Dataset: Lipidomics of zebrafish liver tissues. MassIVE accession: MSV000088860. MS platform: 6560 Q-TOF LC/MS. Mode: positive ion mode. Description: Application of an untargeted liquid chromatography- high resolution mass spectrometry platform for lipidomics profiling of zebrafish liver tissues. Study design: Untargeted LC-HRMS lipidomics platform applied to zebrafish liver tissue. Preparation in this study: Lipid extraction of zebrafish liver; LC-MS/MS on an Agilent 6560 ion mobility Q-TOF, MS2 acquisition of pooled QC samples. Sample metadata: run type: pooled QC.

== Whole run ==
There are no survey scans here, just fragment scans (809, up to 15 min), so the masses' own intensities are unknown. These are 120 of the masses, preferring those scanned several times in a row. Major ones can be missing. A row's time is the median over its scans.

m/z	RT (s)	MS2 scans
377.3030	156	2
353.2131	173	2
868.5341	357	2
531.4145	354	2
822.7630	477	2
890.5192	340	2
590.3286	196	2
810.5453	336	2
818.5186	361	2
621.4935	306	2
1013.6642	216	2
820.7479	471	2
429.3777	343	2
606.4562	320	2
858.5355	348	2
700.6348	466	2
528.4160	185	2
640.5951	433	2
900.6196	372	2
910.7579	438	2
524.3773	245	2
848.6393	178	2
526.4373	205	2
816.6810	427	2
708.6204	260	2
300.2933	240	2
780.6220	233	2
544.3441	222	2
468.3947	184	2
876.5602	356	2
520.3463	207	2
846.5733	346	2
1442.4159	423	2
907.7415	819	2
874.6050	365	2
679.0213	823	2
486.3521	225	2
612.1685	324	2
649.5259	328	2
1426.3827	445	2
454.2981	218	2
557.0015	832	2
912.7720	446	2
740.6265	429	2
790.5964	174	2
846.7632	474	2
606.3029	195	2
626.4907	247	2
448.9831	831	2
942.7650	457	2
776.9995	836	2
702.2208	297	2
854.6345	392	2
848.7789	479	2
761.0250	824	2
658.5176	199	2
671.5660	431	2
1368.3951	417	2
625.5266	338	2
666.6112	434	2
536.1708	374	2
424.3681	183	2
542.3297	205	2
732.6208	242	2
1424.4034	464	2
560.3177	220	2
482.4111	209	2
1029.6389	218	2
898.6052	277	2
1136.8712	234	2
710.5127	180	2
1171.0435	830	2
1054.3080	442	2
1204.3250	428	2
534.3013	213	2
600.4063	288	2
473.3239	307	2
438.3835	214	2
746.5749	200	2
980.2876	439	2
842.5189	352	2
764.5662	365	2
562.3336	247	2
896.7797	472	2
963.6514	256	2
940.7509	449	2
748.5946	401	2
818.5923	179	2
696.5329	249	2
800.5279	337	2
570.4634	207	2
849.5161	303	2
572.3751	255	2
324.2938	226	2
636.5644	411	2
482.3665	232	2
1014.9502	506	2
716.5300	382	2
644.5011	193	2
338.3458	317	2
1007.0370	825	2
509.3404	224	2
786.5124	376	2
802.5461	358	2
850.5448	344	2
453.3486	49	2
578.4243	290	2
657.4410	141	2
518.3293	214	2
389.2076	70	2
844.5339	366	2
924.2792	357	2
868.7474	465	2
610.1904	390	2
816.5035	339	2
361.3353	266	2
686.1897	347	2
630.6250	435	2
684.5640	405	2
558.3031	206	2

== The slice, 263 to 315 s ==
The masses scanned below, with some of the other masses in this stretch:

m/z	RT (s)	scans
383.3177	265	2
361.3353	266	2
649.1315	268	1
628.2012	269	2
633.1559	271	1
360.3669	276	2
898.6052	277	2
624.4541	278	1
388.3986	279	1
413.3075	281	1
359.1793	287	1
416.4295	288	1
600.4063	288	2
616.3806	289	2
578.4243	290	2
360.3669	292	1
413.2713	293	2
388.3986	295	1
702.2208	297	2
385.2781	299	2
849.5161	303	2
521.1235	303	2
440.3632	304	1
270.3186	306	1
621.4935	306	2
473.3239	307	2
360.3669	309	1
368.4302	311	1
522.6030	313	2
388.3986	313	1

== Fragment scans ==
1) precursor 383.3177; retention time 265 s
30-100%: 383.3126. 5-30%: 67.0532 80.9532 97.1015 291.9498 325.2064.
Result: Tentative composition C21H44NaO4+. This ion alone may not settle the call.

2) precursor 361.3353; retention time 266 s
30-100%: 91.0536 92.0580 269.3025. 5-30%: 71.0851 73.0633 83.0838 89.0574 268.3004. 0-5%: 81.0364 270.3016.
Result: Tentative composition C21H45O4+. This scan alone may not settle the call.

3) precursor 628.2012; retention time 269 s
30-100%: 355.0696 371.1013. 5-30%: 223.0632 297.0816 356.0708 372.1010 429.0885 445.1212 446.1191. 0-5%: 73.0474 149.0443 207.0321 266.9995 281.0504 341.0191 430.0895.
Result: Likely siloxane background ion. (p = 0.95)

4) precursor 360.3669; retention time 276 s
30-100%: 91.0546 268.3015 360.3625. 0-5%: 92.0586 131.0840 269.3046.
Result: [M]+ of C25H46N: Cetalkonium, CCCCCCCCCCCCCCCC[N+](C)(C)Cc1ccccc1, or an isomer much like it. (p = 0.95) Class: Benzene and substituted derivatives.

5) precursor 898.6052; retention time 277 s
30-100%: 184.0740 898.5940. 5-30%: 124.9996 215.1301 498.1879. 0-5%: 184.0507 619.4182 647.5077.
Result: Likely the lipid PC 44:10;O (C52H84NO9P, [M+H]+). (p = 0.81)

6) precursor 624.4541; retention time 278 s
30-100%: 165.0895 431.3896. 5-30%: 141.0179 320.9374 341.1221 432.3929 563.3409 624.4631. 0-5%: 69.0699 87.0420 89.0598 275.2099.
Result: Likely formula C35H58O8 ([M+NH4]+, ion C35H62NO8+). (p = 0.94). Class: Prenol lipids.
Candidates for C35H58O8 [M+NH4]+, with the chance of each:
- Cc1c(C)c2c(c(C)c1OC1OC(C(=O)O)C(O)C(O)C1O)CCC(C)(CCCC(C)CCCC(C)CCCC(C)C)O2 (in silico): 21%
- not listed: 79%

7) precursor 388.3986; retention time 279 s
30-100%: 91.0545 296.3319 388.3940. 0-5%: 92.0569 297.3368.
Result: [M]+ of C27H50N: N-Benzyldimethylstearyl ammonium, CCCCCCCCCCCCCCCCCC[N+](C)(C)Cc1ccccc1, or an isomer much like it. (p = 0.96) Class: Benzene and substituted derivatives.

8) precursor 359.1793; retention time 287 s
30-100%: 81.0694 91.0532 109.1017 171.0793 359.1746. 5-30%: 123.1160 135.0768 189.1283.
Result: Small ions: 123.1160 C9H15+, 109.1017 C8H13+, 81.0694 C6H9+. Candidate ion formulas, none certain: C20H24FN2O3+ 0.44.

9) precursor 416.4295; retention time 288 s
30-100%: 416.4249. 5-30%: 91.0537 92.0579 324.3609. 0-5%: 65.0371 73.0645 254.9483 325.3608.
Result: Composition C29H54N+; not identified further. This scan alone may not settle the call. (p = 0.96).
Candidates, with the chance of each:
- N-benzyl-20-methylhenicosan-1-amine, CC(C)CCCCCCCCCCCCCCCCCCCNCc1ccccc1 as [M+H]+: 11%
- N-benzyldocosan-1-amine, CCCCCCCCCCCCCCCCCCCCCCNCc1ccccc1 as [M+H]+: 8%
- benzyl-icosyl-dimethylazanium, CCCCCCCCCCCCCCCCCCCC[N+](C)(C)Cc1ccccc1 as [M]+: 5%
- not listed: 76%

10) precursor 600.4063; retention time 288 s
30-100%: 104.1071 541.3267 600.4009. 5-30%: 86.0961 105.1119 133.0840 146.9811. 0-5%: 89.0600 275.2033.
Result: Likely formula C30H60NO7P ([M+Na]+, ion C30H60NNaO7P+). (p = 0.97) Class: Glycerophospholipids.

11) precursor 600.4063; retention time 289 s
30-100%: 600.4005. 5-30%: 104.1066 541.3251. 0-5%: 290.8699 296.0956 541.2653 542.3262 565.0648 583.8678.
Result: Mass differences fit C3H9N to 541.3251. Likely formula C30H60NO7P ([M+Na]+, ion C30H60NNaO7P+). (p = 0.92)

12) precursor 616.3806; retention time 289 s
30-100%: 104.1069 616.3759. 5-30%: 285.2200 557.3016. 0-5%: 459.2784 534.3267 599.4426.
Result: Comes out with scan 10, and the two masses fit one molecule, C30H60NO7P, as [M+Na]+ there and [M+K]+ here. Mass differences fit C3H9N to 557.3016. A weak lead: LPC 22:1, C30H60NO7P, [M+K]+. This ion alone may not settle the call. (p = 0.52)

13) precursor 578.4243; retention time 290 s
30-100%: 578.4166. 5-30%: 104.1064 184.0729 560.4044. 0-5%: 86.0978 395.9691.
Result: Appears at about the same time as scan 12, and together they fit one molecule, C30H60NO7P, as [M+K]+ there and [M+H]+ here. Fragments are those of a lysophosphatidylcholine. Mass fits LPC 22:1, C30H60NO7P, as [M+H]+.

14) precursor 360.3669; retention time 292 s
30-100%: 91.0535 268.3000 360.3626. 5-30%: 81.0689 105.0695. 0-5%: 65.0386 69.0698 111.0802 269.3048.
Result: [M]+ of C25H46N: Cetalkonium, CCCCCCCCCCCCCCCC[N+](C)(C)Cc1ccccc1, or an isomer much like it. (p = 0.95)

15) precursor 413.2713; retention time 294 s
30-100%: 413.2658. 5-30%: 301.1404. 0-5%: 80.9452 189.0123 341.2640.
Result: Tentative composition C24H38NaO4+. (p = 0.54) Class: Benzene and substituted derivatives.

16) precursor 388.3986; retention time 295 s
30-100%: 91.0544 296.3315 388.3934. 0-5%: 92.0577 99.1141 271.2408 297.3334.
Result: [M]+ of C27H50N: N-Benzyldimethylstearyl ammonium, CCCCCCCCCCCCCCCCCC[N+](C)(C)Cc1ccccc1, or an isomer much like it. (p = 0.96)

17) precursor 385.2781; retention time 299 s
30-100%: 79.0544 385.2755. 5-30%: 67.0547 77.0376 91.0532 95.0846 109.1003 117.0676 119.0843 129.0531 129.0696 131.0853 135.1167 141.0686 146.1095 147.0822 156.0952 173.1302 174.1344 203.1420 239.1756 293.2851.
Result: Composition C25H37O3+; not identified further. This scan alone may not settle the call. (p = 0.91)

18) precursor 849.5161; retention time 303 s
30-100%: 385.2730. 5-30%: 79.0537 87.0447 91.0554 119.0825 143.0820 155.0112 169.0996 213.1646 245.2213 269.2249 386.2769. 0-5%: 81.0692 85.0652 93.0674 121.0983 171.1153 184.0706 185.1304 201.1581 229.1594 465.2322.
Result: Small ions: 87.0447 C4H7O2+, 79.0537 C6H7+.

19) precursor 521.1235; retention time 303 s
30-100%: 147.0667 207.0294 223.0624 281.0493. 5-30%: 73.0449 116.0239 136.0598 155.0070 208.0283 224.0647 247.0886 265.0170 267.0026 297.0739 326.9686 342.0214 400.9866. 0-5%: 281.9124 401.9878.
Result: Likely siloxane background ion. (p = 0.95)

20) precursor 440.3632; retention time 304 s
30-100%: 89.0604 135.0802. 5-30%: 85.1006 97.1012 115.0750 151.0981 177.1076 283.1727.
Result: Tentative composition C22H50NO7+. (p = 0.56).
Candidates for C22H46O7 [M+NH4]+, with the chance of each:
- CCCCCCCCCCOCCOCCOCCOCCOCCOCCO: 42%
- not listed: 58%

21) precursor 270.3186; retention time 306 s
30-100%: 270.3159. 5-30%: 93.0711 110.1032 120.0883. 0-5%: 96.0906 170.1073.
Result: Tentative composition C18H40N+. This scan alone may not settle the call.

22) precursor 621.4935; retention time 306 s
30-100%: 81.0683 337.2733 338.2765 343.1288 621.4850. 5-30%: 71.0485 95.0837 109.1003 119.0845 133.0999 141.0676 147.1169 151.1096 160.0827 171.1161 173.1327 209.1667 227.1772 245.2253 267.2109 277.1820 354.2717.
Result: Small ions: 173.1327 C13H17+, 171.1161 C13H15+, 147.1169 C11H15+, 109.1003 C8H13+.

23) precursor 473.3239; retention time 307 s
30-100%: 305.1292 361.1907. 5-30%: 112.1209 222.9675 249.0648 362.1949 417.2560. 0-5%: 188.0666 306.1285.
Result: Likely formula C29H45O3P ([M+H]+, ion C29H46O3P+). (p = 0.93). Class: Benzene and substituted derivatives.
Candidates for C29H45O3P [M+H]+, with the chance of each:
- CC(C)(C)c1ccc(OP(C)(=O)Oc2ccc(C(C)(C)C)cc2C(C)(C)C)c(C(C)(C)C)c1: 25%
- bis(2,4-ditert-butylphenyl) methyl phosphite, COP(Oc1ccc(C(C)(C)C)cc1C(C)(C)C)Oc1ccc(C(C)(C)C)cc1C(C)(C)C: 14%
- Cc1cc(C(C)(C)C)c(OP(O)Oc2ccc(C(C)(C)C)cc2C(C)(C)C)c(C(C)(C)C)c1: 11%
- not listed: 50%

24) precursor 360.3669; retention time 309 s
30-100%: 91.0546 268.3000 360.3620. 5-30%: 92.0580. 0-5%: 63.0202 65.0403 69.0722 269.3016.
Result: [M]+ of C25H46N: Cetalkonium, CCCCCCCCCCCCCCCC[N+](C)(C)Cc1ccccc1, or an isomer much like it. (p = 0.96) Class: Benzene and substituted derivatives.

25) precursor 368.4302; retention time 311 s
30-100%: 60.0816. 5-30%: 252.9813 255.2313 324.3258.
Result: Tentative composition C25H54N+. This scan alone may not settle the call. (p = 0.69).
Candidates for C25H54N [M]+, with the chance of each:
- docosyl(trimethyl)azanium, CCCCCCCCCCCCCCCCCCCCCC[N+](C)(C)C: 22%
- docosan-9-yl(trimethyl)azanium, CCCCCCCCCCCCCC(CCCCCCCC)[N+](C)(C)C: 6%
- docosan-8-yl(trimethyl)azanium, CCCCCCCCCCCCCCC(CCCCCCC)[N+](C)(C)C: 5%
- docosan-10-yl(trimethyl)azanium, CCCCCCCCCCCCC(CCCCCCCCC)[N+](C)(C)C: 5%
- not listed: 62%

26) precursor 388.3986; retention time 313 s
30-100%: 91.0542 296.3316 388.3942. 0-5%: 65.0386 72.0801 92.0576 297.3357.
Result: [M]+ of C27H50N: N-Benzyldimethylstearyl ammonium, CCCCCCCCCCCCCCCCCC[N+](C)(C)Cc1ccccc1, or an isomer much like it. (p = 0.96) Class: Benzene and substituted derivatives.

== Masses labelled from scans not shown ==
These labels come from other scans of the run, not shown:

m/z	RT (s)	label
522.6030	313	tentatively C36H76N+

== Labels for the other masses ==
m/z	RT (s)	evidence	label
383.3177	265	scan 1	tentatively C21H44NaO4+
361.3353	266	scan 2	tentatively C21H45O4+
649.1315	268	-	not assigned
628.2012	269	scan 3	probably a siloxane background ion
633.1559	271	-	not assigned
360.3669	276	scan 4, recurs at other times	Cetalkonium or an isomer, C25H46N [M]+, usually a lab contaminant (perhaps background, or a peak's tail)
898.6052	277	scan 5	likely PC 44:10;O, C52H84NO9P [M+H]+
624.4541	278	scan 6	probably C35H58O8 [M+NH4]+
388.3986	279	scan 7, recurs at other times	N-Benzyldimethylstearyl ammonium or an isomer, C27H50N [M]+, usually a lab contaminant (perhaps background, or a peak's tail)
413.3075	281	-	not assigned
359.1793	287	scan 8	not assigned
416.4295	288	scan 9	probably C29H54N+
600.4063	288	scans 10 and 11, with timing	probably [M+Na]+ of the molecule that gives 578.4243 (LPC 22:1)
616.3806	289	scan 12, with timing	probably [M+K]+ of the molecule that gives 578.4243 (LPC 22:1)
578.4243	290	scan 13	LPC 22:1, C30H60NO7P [M+H]+
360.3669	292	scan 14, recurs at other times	Cetalkonium or an isomer, C25H46N [M]+, usually a lab contaminant (perhaps background, or a peak's tail)
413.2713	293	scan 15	tentatively C24H38NaO4+
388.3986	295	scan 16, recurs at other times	N-Benzyldimethylstearyl ammonium or an isomer, C27H50N [M]+, usually a lab contaminant (perhaps background, or a peak's tail)
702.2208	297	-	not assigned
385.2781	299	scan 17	probably C25H37O3+
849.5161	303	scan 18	not assigned
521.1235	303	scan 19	probably a siloxane background ion
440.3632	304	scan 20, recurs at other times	tentatively C22H50NO7+ (perhaps background, or a peak's tail)
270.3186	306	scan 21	tentatively C18H40N+
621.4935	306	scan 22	not assigned
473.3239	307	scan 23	probably C29H45O3P [M+H]+
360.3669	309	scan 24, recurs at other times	Cetalkonium or an isomer, C25H46N [M]+, usually a lab contaminant (perhaps background, or a peak's tail)
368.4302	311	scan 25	tentatively C25H54N+
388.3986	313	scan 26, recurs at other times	N-Benzyldimethylstearyl ammonium or an isomer, C27H50N [M]+, usually a lab contaminant (perhaps background, or a peak's tail)

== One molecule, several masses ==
- At 290 s, 3 masses probably come from one molecule, LPC 22:1 (C30H60NO7P): 578.4243 [M+H]+, 600.4063 [M+Na]+ and 616.3806 [M+K]+.